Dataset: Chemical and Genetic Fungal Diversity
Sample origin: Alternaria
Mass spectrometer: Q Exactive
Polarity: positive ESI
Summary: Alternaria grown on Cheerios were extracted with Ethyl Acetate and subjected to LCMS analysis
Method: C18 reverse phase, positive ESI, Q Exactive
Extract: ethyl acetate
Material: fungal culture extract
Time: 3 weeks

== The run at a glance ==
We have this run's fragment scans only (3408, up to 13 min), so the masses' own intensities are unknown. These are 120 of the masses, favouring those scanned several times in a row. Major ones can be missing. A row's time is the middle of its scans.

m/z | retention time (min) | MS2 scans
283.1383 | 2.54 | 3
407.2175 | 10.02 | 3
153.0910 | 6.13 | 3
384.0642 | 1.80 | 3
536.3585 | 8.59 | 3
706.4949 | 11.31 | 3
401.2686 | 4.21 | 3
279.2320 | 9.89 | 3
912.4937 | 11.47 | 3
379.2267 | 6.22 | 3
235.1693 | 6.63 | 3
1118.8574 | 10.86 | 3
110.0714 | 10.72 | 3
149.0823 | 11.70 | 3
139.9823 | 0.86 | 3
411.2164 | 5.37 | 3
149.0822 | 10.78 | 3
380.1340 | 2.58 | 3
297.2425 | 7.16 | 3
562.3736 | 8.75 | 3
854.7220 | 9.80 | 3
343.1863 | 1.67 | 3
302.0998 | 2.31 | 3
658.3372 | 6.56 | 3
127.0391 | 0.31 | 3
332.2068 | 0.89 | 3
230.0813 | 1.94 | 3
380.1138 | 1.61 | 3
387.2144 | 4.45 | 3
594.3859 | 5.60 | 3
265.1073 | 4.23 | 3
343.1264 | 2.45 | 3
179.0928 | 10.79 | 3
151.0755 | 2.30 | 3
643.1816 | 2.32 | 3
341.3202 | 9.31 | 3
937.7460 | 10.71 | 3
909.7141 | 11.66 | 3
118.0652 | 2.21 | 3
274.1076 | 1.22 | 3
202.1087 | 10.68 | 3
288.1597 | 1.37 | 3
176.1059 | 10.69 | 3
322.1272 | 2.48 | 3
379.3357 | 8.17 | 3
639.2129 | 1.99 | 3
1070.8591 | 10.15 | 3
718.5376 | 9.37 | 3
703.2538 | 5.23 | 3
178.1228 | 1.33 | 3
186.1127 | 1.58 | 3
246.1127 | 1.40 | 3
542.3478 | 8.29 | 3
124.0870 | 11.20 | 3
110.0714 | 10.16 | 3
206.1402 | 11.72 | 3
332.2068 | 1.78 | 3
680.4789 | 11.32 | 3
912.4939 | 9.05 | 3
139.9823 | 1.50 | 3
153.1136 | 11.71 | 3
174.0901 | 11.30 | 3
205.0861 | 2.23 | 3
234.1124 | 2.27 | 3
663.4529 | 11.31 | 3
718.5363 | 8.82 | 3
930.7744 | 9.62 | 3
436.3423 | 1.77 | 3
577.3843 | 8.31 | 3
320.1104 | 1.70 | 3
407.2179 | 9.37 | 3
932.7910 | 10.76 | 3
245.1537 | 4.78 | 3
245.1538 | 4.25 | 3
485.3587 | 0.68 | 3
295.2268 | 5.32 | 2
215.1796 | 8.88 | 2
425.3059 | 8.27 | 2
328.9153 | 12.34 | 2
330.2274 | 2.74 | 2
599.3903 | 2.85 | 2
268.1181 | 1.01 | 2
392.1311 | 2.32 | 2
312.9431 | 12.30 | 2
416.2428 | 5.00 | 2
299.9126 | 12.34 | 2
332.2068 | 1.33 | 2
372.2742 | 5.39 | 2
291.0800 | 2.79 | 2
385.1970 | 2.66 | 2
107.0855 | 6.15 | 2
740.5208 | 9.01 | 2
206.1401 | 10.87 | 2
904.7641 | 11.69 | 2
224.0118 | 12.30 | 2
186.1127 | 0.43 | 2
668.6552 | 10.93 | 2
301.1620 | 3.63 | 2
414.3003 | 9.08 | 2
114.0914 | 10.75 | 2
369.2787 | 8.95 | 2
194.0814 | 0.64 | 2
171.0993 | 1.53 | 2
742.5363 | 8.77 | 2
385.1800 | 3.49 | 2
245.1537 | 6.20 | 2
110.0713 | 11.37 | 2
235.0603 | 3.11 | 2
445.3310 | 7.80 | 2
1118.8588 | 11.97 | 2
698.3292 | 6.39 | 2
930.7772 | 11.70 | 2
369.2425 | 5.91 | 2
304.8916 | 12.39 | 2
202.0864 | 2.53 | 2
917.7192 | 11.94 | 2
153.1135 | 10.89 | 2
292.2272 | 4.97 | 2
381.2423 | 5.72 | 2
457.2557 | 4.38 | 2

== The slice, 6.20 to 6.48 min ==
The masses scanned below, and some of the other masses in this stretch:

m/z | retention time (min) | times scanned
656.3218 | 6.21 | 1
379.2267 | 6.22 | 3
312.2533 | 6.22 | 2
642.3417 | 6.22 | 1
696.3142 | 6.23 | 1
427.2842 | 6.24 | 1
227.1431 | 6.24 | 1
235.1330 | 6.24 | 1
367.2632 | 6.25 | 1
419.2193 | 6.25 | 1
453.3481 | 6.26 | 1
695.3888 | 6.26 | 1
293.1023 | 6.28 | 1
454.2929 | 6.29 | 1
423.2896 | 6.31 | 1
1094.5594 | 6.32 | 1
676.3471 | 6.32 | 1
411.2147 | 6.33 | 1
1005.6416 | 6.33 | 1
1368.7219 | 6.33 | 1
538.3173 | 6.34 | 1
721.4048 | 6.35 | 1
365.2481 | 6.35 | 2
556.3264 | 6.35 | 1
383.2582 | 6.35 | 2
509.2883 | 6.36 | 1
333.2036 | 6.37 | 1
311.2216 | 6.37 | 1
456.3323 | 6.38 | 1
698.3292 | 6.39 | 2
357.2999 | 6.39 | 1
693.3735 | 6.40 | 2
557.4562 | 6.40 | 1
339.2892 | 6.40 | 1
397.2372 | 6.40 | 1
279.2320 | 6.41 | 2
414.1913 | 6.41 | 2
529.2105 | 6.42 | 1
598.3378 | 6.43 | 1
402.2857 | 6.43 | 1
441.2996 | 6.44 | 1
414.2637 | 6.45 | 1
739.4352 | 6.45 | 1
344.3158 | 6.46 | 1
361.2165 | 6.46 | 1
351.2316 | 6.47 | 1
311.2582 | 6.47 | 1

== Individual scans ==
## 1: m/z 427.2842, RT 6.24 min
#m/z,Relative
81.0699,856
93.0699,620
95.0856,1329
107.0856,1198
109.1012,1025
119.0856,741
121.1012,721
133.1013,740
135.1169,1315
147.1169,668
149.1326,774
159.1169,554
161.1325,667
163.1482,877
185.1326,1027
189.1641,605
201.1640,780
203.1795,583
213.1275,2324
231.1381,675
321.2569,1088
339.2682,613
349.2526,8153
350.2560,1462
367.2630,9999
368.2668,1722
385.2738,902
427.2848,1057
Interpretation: Composition C27H39O4+; not identified further.
Peaks: m/z 81.0699 C6H9+ | m/z 93.0699 C7H9+ | m/z 95.0856 C7H11+ | m/z 107.0856 C8H11+ | m/z 109.1012 C8H13+ | m/z 119.0856 C9H11+ | m/z 121.1012 C9H13+ | m/z 133.1013 C10H13+ | m/z 135.1169 C10H15+ | m/z 147.1169 C11H15+ | m/z 149.1326 C11H17+ | m/z 159.1169 C12H15+ | m/z 161.1325 C12H17+ | m/z 163.1482 C12H19+ | m/z 185.1326 C14H17+ | m/z 189.1641 C14H21+ | m/z 201.1640 C15H21+ | m/z 203.1795 C15H23+ | m/z 213.1275 C15H17O+ | m/z 231.1381 C15H19O2+ | m/z 321.2569 C24H33+ | m/z 339.2682 C24H35O+ (C3H4O3 lost) | m/z 349.2526 C25H33O+ (C2H6O3 lost) | m/z 367.2630 C25H35O2+ (C2H4O2 lost) | m/z 385.2738 C25H37O3+ (C2H2O lost) | m/z 427.2848 C27H39O4+ (precursor)

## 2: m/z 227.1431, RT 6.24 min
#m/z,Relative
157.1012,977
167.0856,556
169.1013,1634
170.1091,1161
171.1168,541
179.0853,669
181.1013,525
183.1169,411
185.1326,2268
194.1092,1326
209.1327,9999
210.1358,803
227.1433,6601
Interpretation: Composition C16H19O+; not identified further.
Peaks: m/z 157.1012 C12H13+ (C4H6O lost) | m/z 167.0856 C13H11+ (C3H8O lost) | m/z 169.1013 C13H13+ (C3H6O lost) | m/z 170.1091 C13H14+• | m/z 171.1168 C13H15+ (C3H4O lost) | m/z 179.0853 C14H11+ | m/z 181.1013 C14H13+ (C2H6O lost) | m/z 183.1169 C14H15+ (C2H4O lost) | m/z 185.1326 C14H17+ (C2H2O lost) | m/z 194.1092 C15H14+• | m/z 209.1327 C16H17+ (H2O lost) | m/z 227.1433 C16H19O+ (precursor)

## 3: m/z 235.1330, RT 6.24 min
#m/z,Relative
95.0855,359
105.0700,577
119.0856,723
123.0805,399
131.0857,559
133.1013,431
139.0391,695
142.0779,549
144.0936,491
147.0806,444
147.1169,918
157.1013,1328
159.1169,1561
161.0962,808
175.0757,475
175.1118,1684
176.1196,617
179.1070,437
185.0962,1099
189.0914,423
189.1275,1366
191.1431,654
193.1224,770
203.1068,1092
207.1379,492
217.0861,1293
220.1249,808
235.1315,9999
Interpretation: Composition C14H19O3+; not identified further. Likely class: Pyrans.
Peaks: m/z 95.0855 C7H11+ | m/z 105.0700 C8H9+ | m/z 119.0856 C9H11+ | m/z 123.0805 C8H11O+ | m/z 131.0857 C10H11+ | m/z 133.1013 C10H13+ | m/z 139.0391 C7H7O3+ (C7H12 lost) | m/z 142.0779 C11H10+• | m/z 144.0936 C11H12+• | m/z 147.0806 C10H11O+ (C4H8O2 lost) | m/z 147.1169 C11H15+ (C3H4O3 lost) | m/z 157.1013 C12H13+ (C2H6O3 lost) | m/z 159.1169 C12H15+ (C2H4O3 lost) | m/z 161.0962 C11H13O+ (C3H6O2 lost) | m/z 175.0757 C11H11O2+ (C3H8O lost) | m/z 175.1118 C12H15O+ (C2H4O2 lost) | m/z 176.1196 C12H16O+• | m/z 179.1070 C11H15O2+ (C3H4O lost) | m/z 185.0962 C13H13O+ | m/z 189.0914 C12H13O2+ (C2H6O lost) | m/z 189.1275 C13H17O+ (CH2O2 lost) | m/z 191.1431 C13H19O+ (CO2 lost) | m/z 193.1224 C12H17O2+ (C2H2O lost) | m/z 203.1068 C13H15O2+ (CH4O lost) | m/z 207.1379 C13H19O2+ (CO lost) | m/z 235.1315 C14H19O3+ (precursor)

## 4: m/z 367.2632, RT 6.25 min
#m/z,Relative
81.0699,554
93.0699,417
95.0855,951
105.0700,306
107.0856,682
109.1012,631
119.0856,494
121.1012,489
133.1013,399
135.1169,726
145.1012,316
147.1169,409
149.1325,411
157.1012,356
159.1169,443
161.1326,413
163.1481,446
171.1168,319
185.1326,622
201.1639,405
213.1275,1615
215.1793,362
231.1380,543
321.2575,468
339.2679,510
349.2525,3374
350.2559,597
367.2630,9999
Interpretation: Composition C25H35O2+; not identified further. Likely class: Prenol lipids.
Peaks: m/z 81.0699 C6H9+ | m/z 93.0699 C7H9+ | m/z 95.0855 C7H11+ | m/z 105.0700 C8H9+ | m/z 107.0856 C8H11+ | m/z 109.1012 C8H13+ | m/z 119.0856 C9H11+ | m/z 121.1012 C9H13+ | m/z 133.1013 C10H13+ | m/z 135.1169 C10H15+ | m/z 145.1012 C11H13+ | m/z 147.1169 C11H15+ | m/z 149.1325 C11H17+ | m/z 157.1012 C12H13+ | m/z 159.1169 C12H15+ | m/z 161.1326 C12H17+ | m/z 163.1481 C12H19+ | m/z 171.1168 C13H15+ | m/z 185.1326 C14H17+ | m/z 201.1639 C15H21+ | m/z 213.1275 C15H17O+ | m/z 215.1793 C16H23+ | m/z 231.1380 C15H19O2+ | m/z 321.2575 C24H33+ (CH2O2 lost) | m/z 339.2679 C24H35O+ (CO lost) | m/z 349.2525 C25H33O+ (H2O lost) | m/z 367.2630 C25H35O2+ (precursor)

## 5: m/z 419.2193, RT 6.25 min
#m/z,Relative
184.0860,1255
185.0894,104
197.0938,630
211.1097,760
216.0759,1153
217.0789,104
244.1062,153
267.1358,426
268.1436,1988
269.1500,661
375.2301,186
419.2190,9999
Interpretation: Composition C25H32NaO4+; not identified further. Another ion of the same compound would help confirm this.
Peaks: m/z 184.0860 C11H13NaO+• | m/z 197.0938 C12H14NaO+ | m/z 211.1097 C13H16NaO+ | m/z 216.0759 C11H13NaO3+• | m/z 267.1358 C16H20NaO2+ | m/z 268.1436 C16H21NaO2+• | m/z 375.2301 C24H32NaO2+ (CO2 lost) | m/z 419.2190 C25H32NaO4+ (precursor)

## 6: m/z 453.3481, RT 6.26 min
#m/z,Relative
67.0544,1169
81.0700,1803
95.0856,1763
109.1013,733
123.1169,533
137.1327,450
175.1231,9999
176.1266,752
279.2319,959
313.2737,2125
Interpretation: Best ion formula, uncertain: C29H45N2O2+. This scan alone may not settle the call.
Peaks: m/z 67.0544 C5H7+ | m/z 81.0700 C6H9+ | m/z 95.0856 C7H11+ | m/z 109.1013 C8H13+ | m/z 123.1169 C9H15+ | m/z 137.1327 C10H17+ | m/z 175.1231 C11H15N2+ | m/z 279.2319 C18H31O2+

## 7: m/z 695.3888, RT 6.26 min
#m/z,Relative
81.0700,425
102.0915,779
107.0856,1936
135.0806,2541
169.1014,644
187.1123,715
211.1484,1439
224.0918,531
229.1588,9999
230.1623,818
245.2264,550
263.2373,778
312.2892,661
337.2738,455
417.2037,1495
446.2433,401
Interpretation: Fragments with one fitting formula: 169.1014 C13H13+, 135.0806 C9H11O+, 107.0856 C8H11+, 102.0915 C5H12NO+.

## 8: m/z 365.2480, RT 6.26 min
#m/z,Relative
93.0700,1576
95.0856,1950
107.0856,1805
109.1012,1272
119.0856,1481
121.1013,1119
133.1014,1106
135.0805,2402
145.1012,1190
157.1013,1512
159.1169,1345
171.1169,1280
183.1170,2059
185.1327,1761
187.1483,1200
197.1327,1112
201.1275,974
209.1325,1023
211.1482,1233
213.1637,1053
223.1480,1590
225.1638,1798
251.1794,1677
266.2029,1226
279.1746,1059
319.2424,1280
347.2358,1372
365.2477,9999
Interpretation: Composition C25H33O2+; not identified further.
Peaks: m/z 93.0700 C7H9+ | m/z 95.0856 C7H11+ | m/z 107.0856 C8H11+ | m/z 109.1012 C8H13+ | m/z 119.0856 C9H11+ | m/z 121.1013 C9H13+ | m/z 133.1014 C10H13+ | m/z 135.0805 C9H11O+ | m/z 145.1012 C11H13+ | m/z 157.1013 C12H13+ | m/z 159.1169 C12H15+ | m/z 171.1169 C13H15+ | m/z 183.1170 C14H15+ | m/z 185.1327 C14H17+ | m/z 187.1483 C14H19+ | m/z 197.1327 C15H17+ | m/z 201.1275 C14H17O+ | m/z 209.1325 C16H17+ | m/z 211.1482 C16H19+ | m/z 213.1637 C16H21+ | m/z 223.1480 C17H19+ | m/z 225.1638 C17H21+ | m/z 251.1794 C19H23+ | m/z 266.2029 C20H26+• | m/z 279.1746 C20H23O+ (C5H10O lost) | m/z 319.2424 C24H31+ (CH2O2 lost) | m/z 347.2358 C25H31O+ (H2O lost) | m/z 365.2477 C25H33O2+ (precursor)

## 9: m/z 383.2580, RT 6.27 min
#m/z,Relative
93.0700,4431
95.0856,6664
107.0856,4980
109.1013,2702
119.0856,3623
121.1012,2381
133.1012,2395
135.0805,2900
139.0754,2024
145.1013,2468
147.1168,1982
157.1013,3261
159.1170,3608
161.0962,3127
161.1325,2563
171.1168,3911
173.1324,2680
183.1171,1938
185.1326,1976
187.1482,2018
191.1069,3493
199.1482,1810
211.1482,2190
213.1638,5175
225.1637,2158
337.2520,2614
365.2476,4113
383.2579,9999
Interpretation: Composition C25H35O3+; not identified further.
Peaks: m/z 93.0700 C7H9+ | m/z 95.0856 C7H11+ | m/z 107.0856 C8H11+ | m/z 109.1013 C8H13+ | m/z 119.0856 C9H11+ | m/z 121.1012 C9H13+ | m/z 133.1012 C10H13+ | m/z 135.0805 C9H11O+ | m/z 139.0754 C8H11O2+ | m/z 145.1013 C11H13+ | m/z 147.1168 C11H15+ | m/z 157.1013 C12H13+ | m/z 159.1170 C12H15+ | m/z 161.0962 C11H13O+ | m/z 161.1325 C12H17+ | m/z 171.1168 C13H15+ | m/z 173.1324 C13H17+ | m/z 183.1171 C14H15+ | m/z 185.1326 C14H17+ | m/z 187.1482 C14H19+ | m/z 191.1069 C12H15O2+ | m/z 199.1482 C15H19+ | m/z 211.1482 C16H19+ | m/z 213.1638 C16H21+ | m/z 225.1637 C17H21+ | m/z 337.2520 C24H33O+ (CH2O2 lost) | m/z 365.2476 C25H33O2+ (H2O lost) | m/z 383.2579 C25H35O3+ (precursor)

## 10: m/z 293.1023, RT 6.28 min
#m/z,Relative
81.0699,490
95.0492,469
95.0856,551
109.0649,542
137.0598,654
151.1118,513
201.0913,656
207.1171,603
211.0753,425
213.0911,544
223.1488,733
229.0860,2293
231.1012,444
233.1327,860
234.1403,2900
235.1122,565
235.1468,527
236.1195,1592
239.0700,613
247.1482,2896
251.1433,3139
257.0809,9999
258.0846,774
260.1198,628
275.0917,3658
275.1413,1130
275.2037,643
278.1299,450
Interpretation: [M+H]+ of C15H16O6; best candidate, uncertain: Altenuene, COc1cc(O)c2c(c1)C1=CC(O)C(O)CC1(C)OC2=O.
Structure candidates for C15H16O6 [M+H]+, most likely first: 0.58 Altenuene, COc1cc(O)c2c(c1)C1=CC(O)C(O)CC1(C)OC2=O | 0.42 something else
Peaks: m/z 81.0699 C6H9+ | m/z 95.0492 C6H7O+ | m/z 95.0856 C7H11+ | m/z 109.0649 C7H9O+ | m/z 137.0598 C8H9O2+ | m/z 201.0913 C13H13O2+ (C2H4O4 lost) | m/z 211.0753 C14H11O2+ | m/z 213.0911 C14H13O2+ (CH4O4 lost) | m/z 229.0860 C14H13O3+ (CH2O2 + H2O lost) | m/z 231.1012 C14H15O3+ (CH2O3 lost) | m/z 239.0700 C15H11O3+ (3 H2O lost) | m/z 257.0809 C15H13O4+ (2 H2O lost) | m/z 275.0917 C15H15O5+ (H2O lost)

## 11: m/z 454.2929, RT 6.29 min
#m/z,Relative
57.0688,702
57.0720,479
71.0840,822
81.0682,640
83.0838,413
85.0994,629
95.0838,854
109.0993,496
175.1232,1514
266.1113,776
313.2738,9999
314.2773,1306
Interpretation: Fragments are those of a lysophosphatidylethanolamine. Mass fits LPE 16:0, C21H44NO7P, as [M+H]+. The spectrum gives chain length, not branching or attachment site.
Peaks: m/z 313.2738 C19H37O3+

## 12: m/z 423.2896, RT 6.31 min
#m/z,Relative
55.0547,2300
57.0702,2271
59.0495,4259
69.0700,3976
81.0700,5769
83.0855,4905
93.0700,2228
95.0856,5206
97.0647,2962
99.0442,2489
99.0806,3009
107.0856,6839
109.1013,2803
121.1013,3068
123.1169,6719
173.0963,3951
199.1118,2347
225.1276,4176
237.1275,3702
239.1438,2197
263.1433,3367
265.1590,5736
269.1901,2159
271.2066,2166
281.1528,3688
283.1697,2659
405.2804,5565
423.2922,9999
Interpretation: Composition C28H39O3+; not identified further.
Peaks: m/z 55.0547 C4H7+ | m/z 57.0702 C4H9+ | m/z 59.0495 C3H7O+ | m/z 69.0700 C5H9+ | m/z 81.0700 C6H9+ | m/z 83.0855 C6H11+ | m/z 93.0700 C7H9+ | m/z 95.0856 C7H11+ | m/z 97.0647 C6H9O+ | m/z 99.0442 C5H7O2+ | m/z 99.0806 C6H11O+ | m/z 107.0856 C8H11+ | m/z 109.1013 C8H13+ | m/z 121.1013 C9H13+ | m/z 123.1169 C9H15+ | m/z 173.0963 C12H13O+ | m/z 199.1118 C14H15O+ | m/z 225.1276 C16H17O+ | m/z 237.1275 C17H17O+ | m/z 239.1438 C17H19O+ | m/z 263.1433 C19H19O+ | m/z 265.1590 C19H21O+ | m/z 269.1901 C19H25O+ | m/z 271.2066 C19H27O+ | m/z 281.1528 C19H21O2+ | m/z 283.1697 C19H23O2+ | m/z 405.2804 C28H37O2+ (H2O lost) | m/z 423.2922 C28H39O3+ (precursor)

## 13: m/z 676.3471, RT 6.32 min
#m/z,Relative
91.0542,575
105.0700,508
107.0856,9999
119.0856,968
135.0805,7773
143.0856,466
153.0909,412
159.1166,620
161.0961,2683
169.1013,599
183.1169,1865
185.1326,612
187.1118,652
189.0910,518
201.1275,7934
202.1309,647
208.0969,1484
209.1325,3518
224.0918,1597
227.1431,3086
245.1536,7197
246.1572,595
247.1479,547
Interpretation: Fragments with one fitting formula: 169.1013 C13H13+, 159.1166 C12H15+, 135.0805 C9H11O+, 119.0856 C9H11+, 107.0856 C8H11+, 105.0700 C8H9+, 91.0542 C7H7+. Candidate ion formulas, none certain: C39H50NO9+ 0.19.

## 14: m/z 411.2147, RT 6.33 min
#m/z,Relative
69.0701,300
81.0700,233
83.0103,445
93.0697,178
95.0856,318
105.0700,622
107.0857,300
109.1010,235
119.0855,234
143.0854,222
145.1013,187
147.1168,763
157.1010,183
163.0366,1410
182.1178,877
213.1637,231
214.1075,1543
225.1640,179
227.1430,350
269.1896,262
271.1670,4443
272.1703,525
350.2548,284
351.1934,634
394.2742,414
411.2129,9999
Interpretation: C23H32NaO5+; most likely C23H32O5 as [M+Na]+. No structure assigned.
Structure candidates for C23H32O5 [M+Na]+, most likely first: 0.11 Tricycloalternarene b, CC(=O)OCC(C)=CCCC(C)C1=CCC2(C)OC3=C(CC12)C(=O)C(O)CC3 | 0.89 something else
Peaks: m/z 69.0701 C5H9+ | m/z 81.0700 C6H9+ | m/z 83.0103 C2H4NaO2+ | m/z 93.0697 C7H9+ | m/z 95.0856 C7H11+ | m/z 105.0700 C8H9+ | m/z 107.0857 C8H11+ | m/z 109.1010 C8H13+ | m/z 119.0855 C9H11+ | m/z 143.0854 C11H11+ | m/z 145.1013 C11H13+ | m/z 147.1168 C11H15+ | m/z 157.1010 C12H13+ | m/z 163.0366 C7H8NaO3+ | m/z 213.1637 C16H21+ | m/z 225.1640 C17H21+ | m/z 227.1430 C16H19O+ | m/z 269.1896 C19H25O+ | m/z 271.1670 C16H24NaO2+ | m/z 351.1934 C21H28NaO3+ (C2H4O2 lost) | m/z 411.2129 C23H32NaO5+ (precursor)

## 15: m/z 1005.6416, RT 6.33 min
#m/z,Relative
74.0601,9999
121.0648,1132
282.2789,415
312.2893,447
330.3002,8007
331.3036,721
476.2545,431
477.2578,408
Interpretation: Fragments with one fitting formula: 121.0648 C8H9O+, 74.0601 C3H8NO+.

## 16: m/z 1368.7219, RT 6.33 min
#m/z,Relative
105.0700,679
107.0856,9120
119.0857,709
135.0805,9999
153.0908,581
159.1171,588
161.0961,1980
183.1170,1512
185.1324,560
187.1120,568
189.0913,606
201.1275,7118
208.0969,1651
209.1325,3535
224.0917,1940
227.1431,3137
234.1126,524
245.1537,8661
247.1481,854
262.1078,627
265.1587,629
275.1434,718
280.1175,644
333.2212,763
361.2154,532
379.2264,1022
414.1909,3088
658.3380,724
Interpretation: Fragments with one fitting formula: 159.1171 C12H15+, 135.0805 C9H11O+, 119.0857 C9H11+, 107.0856 C8H11+, 105.0700 C8H9+.

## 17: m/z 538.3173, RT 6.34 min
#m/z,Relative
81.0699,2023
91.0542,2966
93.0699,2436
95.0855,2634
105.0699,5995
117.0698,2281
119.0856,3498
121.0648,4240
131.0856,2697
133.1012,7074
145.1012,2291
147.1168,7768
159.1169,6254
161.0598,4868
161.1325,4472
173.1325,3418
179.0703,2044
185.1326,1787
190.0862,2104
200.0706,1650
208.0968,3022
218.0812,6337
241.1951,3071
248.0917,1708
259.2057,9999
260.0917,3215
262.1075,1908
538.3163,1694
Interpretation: Best ion formula, uncertain: C32H44NO6+. Another ion of the same compound would help confirm this.
Peaks: m/z 81.0699 C6H9+ | m/z 91.0542 C7H7+ | m/z 93.0699 C7H9+ | m/z 95.0855 C7H11+ | m/z 105.0699 C8H9+ | m/z 117.0698 C9H9+ | m/z 119.0856 C9H11+ | m/z 121.0648 C8H9O+ | m/z 131.0856 C10H11+ | m/z 133.1012 C10H13+ | m/z 145.1012 C11H13+ | m/z 147.1168 C11H15+ | m/z 159.1169 C12H15+ | m/z 161.0598 C10H9O2+ | m/z 161.1325 C12H17+ | m/z 173.1325 C13H17+ | m/z 179.0703 C10H11O3+ | m/z 185.1326 C14H17+ | m/z 190.0862 C11H12NO2+ | m/z 200.0706 C12H10NO2+ | m/z 208.0968 C11H14NO3+ | m/z 218.0812 C12H12NO3+ | m/z 241.1951 C18H25+ | m/z 248.0917 C13H14NO4+ | m/z 259.2057 C18H27O+ | m/z 260.0917 C14H14NO4+ | m/z 262.1075 C14H16NO4+ | m/z 538.3163 C32H44NO6+ (precursor)

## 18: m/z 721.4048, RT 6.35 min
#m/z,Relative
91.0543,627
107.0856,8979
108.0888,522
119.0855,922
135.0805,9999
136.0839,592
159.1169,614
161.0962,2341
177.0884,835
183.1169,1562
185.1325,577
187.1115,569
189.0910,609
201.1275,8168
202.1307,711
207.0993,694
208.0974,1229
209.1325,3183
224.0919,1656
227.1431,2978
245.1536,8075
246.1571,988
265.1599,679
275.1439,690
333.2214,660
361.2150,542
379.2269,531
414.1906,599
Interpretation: Fragments with one fitting formula: 159.1169 C12H15+, 135.0805 C9H11O+, 119.0855 C9H11+, 107.0856 C8H11+, 91.0543 C7H7+.

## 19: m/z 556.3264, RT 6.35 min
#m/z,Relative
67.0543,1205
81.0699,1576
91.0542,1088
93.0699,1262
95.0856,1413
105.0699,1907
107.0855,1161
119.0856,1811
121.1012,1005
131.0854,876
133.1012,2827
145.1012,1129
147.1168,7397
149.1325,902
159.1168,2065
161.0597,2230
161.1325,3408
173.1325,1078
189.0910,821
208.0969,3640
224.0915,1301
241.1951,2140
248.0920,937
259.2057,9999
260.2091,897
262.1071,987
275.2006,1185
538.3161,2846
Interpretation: Best ion formula, uncertain: C32H46NO7+.
Peaks: m/z 67.0543 C5H7+ | m/z 81.0699 C6H9+ | m/z 91.0542 C7H7+ | m/z 93.0699 C7H9+ | m/z 95.0856 C7H11+ | m/z 105.0699 C8H9+ | m/z 107.0855 C8H11+ | m/z 119.0856 C9H11+ | m/z 121.1012 C9H13+ | m/z 131.0854 C10H11+ | m/z 133.1012 C10H13+ | m/z 145.1012 C11H13+ | m/z 147.1168 C11H15+ | m/z 149.1325 C11H17+ | m/z 159.1168 C12H15+ | m/z 161.0597 C10H9O2+ | m/z 161.1325 C12H17+ | m/z 173.1325 C13H17+ | m/z 189.0910 C12H13O2+ | m/z 208.0969 C11H14NO3+ | m/z 224.0915 C11H14NO4+ | m/z 241.1951 C18H25+ | m/z 248.0920 C13H14NO4+ | m/z 259.2057 C18H27O+ | m/z 262.1071 C14H16NO4+ | m/z 275.2006 C18H27O2+ | m/z 538.3161 C32H44NO6+ (H2O lost)

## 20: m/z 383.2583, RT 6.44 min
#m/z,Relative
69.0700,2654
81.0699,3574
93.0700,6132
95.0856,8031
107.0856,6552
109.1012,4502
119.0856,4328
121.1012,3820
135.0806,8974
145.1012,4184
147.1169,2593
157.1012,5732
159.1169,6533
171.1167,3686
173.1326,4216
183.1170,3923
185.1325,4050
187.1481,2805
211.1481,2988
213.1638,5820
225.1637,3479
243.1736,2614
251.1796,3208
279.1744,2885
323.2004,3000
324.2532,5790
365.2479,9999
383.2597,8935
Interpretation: Composition C25H35O3+; not identified further.
Peaks: m/z 69.0700 C5H9+ | m/z 81.0699 C6H9+ | m/z 93.0700 C7H9+ | m/z 95.0856 C7H11+ | m/z 107.0856 C8H11+ | m/z 109.1012 C8H13+ | m/z 119.0856 C9H11+ | m/z 121.1012 C9H13+ | m/z 135.0806 C9H11O+ | m/z 145.1012 C11H13+ | m/z 147.1169 C11H15+ | m/z 157.1012 C12H13+ | m/z 159.1169 C12H15+ | m/z 171.1167 C13H15+ | m/z 173.1326 C13H17+ | m/z 183.1170 C14H15+ | m/z 185.1325 C14H17+ | m/z 187.1481 C14H19+ | m/z 211.1481 C16H19+ | m/z 213.1638 C16H21+ | m/z 225.1637 C17H21+ | m/z 243.1736 C17H23O+ | m/z 251.1796 C19H23+ | m/z 279.1744 C20H23O+ | m/z 323.2004 C22H27O2+ (C3H8O lost) | m/z 365.2479 C25H33O2+ (H2O lost) | m/z 383.2597 C25H35O3+ (precursor)

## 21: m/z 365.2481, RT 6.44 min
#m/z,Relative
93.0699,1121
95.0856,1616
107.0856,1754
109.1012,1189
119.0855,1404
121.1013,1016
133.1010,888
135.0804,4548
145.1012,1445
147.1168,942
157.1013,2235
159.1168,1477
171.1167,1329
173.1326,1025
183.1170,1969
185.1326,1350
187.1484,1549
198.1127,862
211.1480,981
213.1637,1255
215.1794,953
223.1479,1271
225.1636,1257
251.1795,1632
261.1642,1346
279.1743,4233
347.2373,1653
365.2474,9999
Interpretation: Composition C25H33O2+; not identified further. Another ion of the same compound would help confirm this.
Peaks: m/z 93.0699 C7H9+ | m/z 95.0856 C7H11+ | m/z 107.0856 C8H11+ | m/z 109.1012 C8H13+ | m/z 119.0855 C9H11+ | m/z 121.1013 C9H13+ | m/z 133.1010 C10H13+ | m/z 135.0804 C9H11O+ | m/z 145.1012 C11H13+ | m/z 147.1168 C11H15+ | m/z 157.1013 C12H13+ | m/z 159.1168 C12H15+ | m/z 171.1167 C13H15+ | m/z 173.1326 C13H17+ | m/z 183.1170 C14H15+ | m/z 185.1326 C14H17+ | m/z 187.1484 C14H19+ | m/z 211.1480 C16H19+ | m/z 213.1637 C16H21+ | m/z 215.1794 C16H23+ | m/z 223.1479 C17H19+ | m/z 225.1636 C17H21+ | m/z 251.1795 C19H23+ | m/z 261.1642 C20H21+ | m/z 279.1743 C20H23O+ (C5H10O lost) | m/z 347.2373 C25H31O+ (H2O lost) | m/z 365.2474 C25H33O2+ (precursor)

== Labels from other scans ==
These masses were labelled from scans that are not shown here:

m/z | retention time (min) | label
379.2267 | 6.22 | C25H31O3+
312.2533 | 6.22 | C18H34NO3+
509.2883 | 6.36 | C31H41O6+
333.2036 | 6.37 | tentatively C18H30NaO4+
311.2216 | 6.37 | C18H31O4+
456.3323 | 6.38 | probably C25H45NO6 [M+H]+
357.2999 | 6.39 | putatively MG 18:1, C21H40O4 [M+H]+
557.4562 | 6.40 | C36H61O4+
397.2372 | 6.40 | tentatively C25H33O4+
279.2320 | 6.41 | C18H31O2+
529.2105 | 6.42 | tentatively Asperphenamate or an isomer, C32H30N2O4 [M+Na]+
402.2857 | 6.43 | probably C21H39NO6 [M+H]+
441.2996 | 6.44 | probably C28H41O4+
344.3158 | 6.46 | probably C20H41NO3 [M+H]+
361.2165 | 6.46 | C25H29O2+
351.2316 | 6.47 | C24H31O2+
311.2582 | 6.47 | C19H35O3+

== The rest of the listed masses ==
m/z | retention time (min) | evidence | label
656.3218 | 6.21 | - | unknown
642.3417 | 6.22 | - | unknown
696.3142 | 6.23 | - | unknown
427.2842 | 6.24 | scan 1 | C27H39O4+
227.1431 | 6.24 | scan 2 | C16H19O+
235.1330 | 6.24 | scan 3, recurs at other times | C14H19O3+ (perhaps background, or a peak's tail)
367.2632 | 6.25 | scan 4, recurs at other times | C25H35O2+ (perhaps background, or a peak's tail)
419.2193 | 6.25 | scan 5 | probably C25H32NaO4+
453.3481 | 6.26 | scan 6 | tentatively C29H45N2O2+
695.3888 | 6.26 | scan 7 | unknown
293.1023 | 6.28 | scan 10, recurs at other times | tentatively Altenuene, C15H16O6 [M+H]+ (perhaps background, or a peak's tail)
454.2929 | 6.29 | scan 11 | LPE 16:0, C21H44NO7P [M+H]+
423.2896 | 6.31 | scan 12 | C28H39O3+
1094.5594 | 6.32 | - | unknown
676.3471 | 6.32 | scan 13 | unknown
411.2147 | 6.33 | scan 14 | probably C23H32O5 [M+Na]+
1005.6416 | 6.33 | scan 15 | unknown
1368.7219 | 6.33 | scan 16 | unknown
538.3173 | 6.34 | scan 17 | tentatively C32H44NO6+
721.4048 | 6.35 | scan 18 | unknown
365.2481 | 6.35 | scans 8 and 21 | C25H33O2+
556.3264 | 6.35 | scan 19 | tentatively C32H46NO7+
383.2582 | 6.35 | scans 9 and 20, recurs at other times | C25H35O3+ (perhaps background, or a peak's tail)
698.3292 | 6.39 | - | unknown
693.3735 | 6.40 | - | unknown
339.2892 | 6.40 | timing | probably [M+H-H2O]+ of the molecule that gives 357.2999 (putatively MG 18:1)
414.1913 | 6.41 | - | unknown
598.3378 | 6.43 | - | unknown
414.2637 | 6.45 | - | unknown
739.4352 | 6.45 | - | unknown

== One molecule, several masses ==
- At 6.39 min, 2 masses probably come from one molecule, putatively MG 18:1 (C21H40O4): 357.2999 [M+H]+ and 339.2892 [M+H-H2O]+.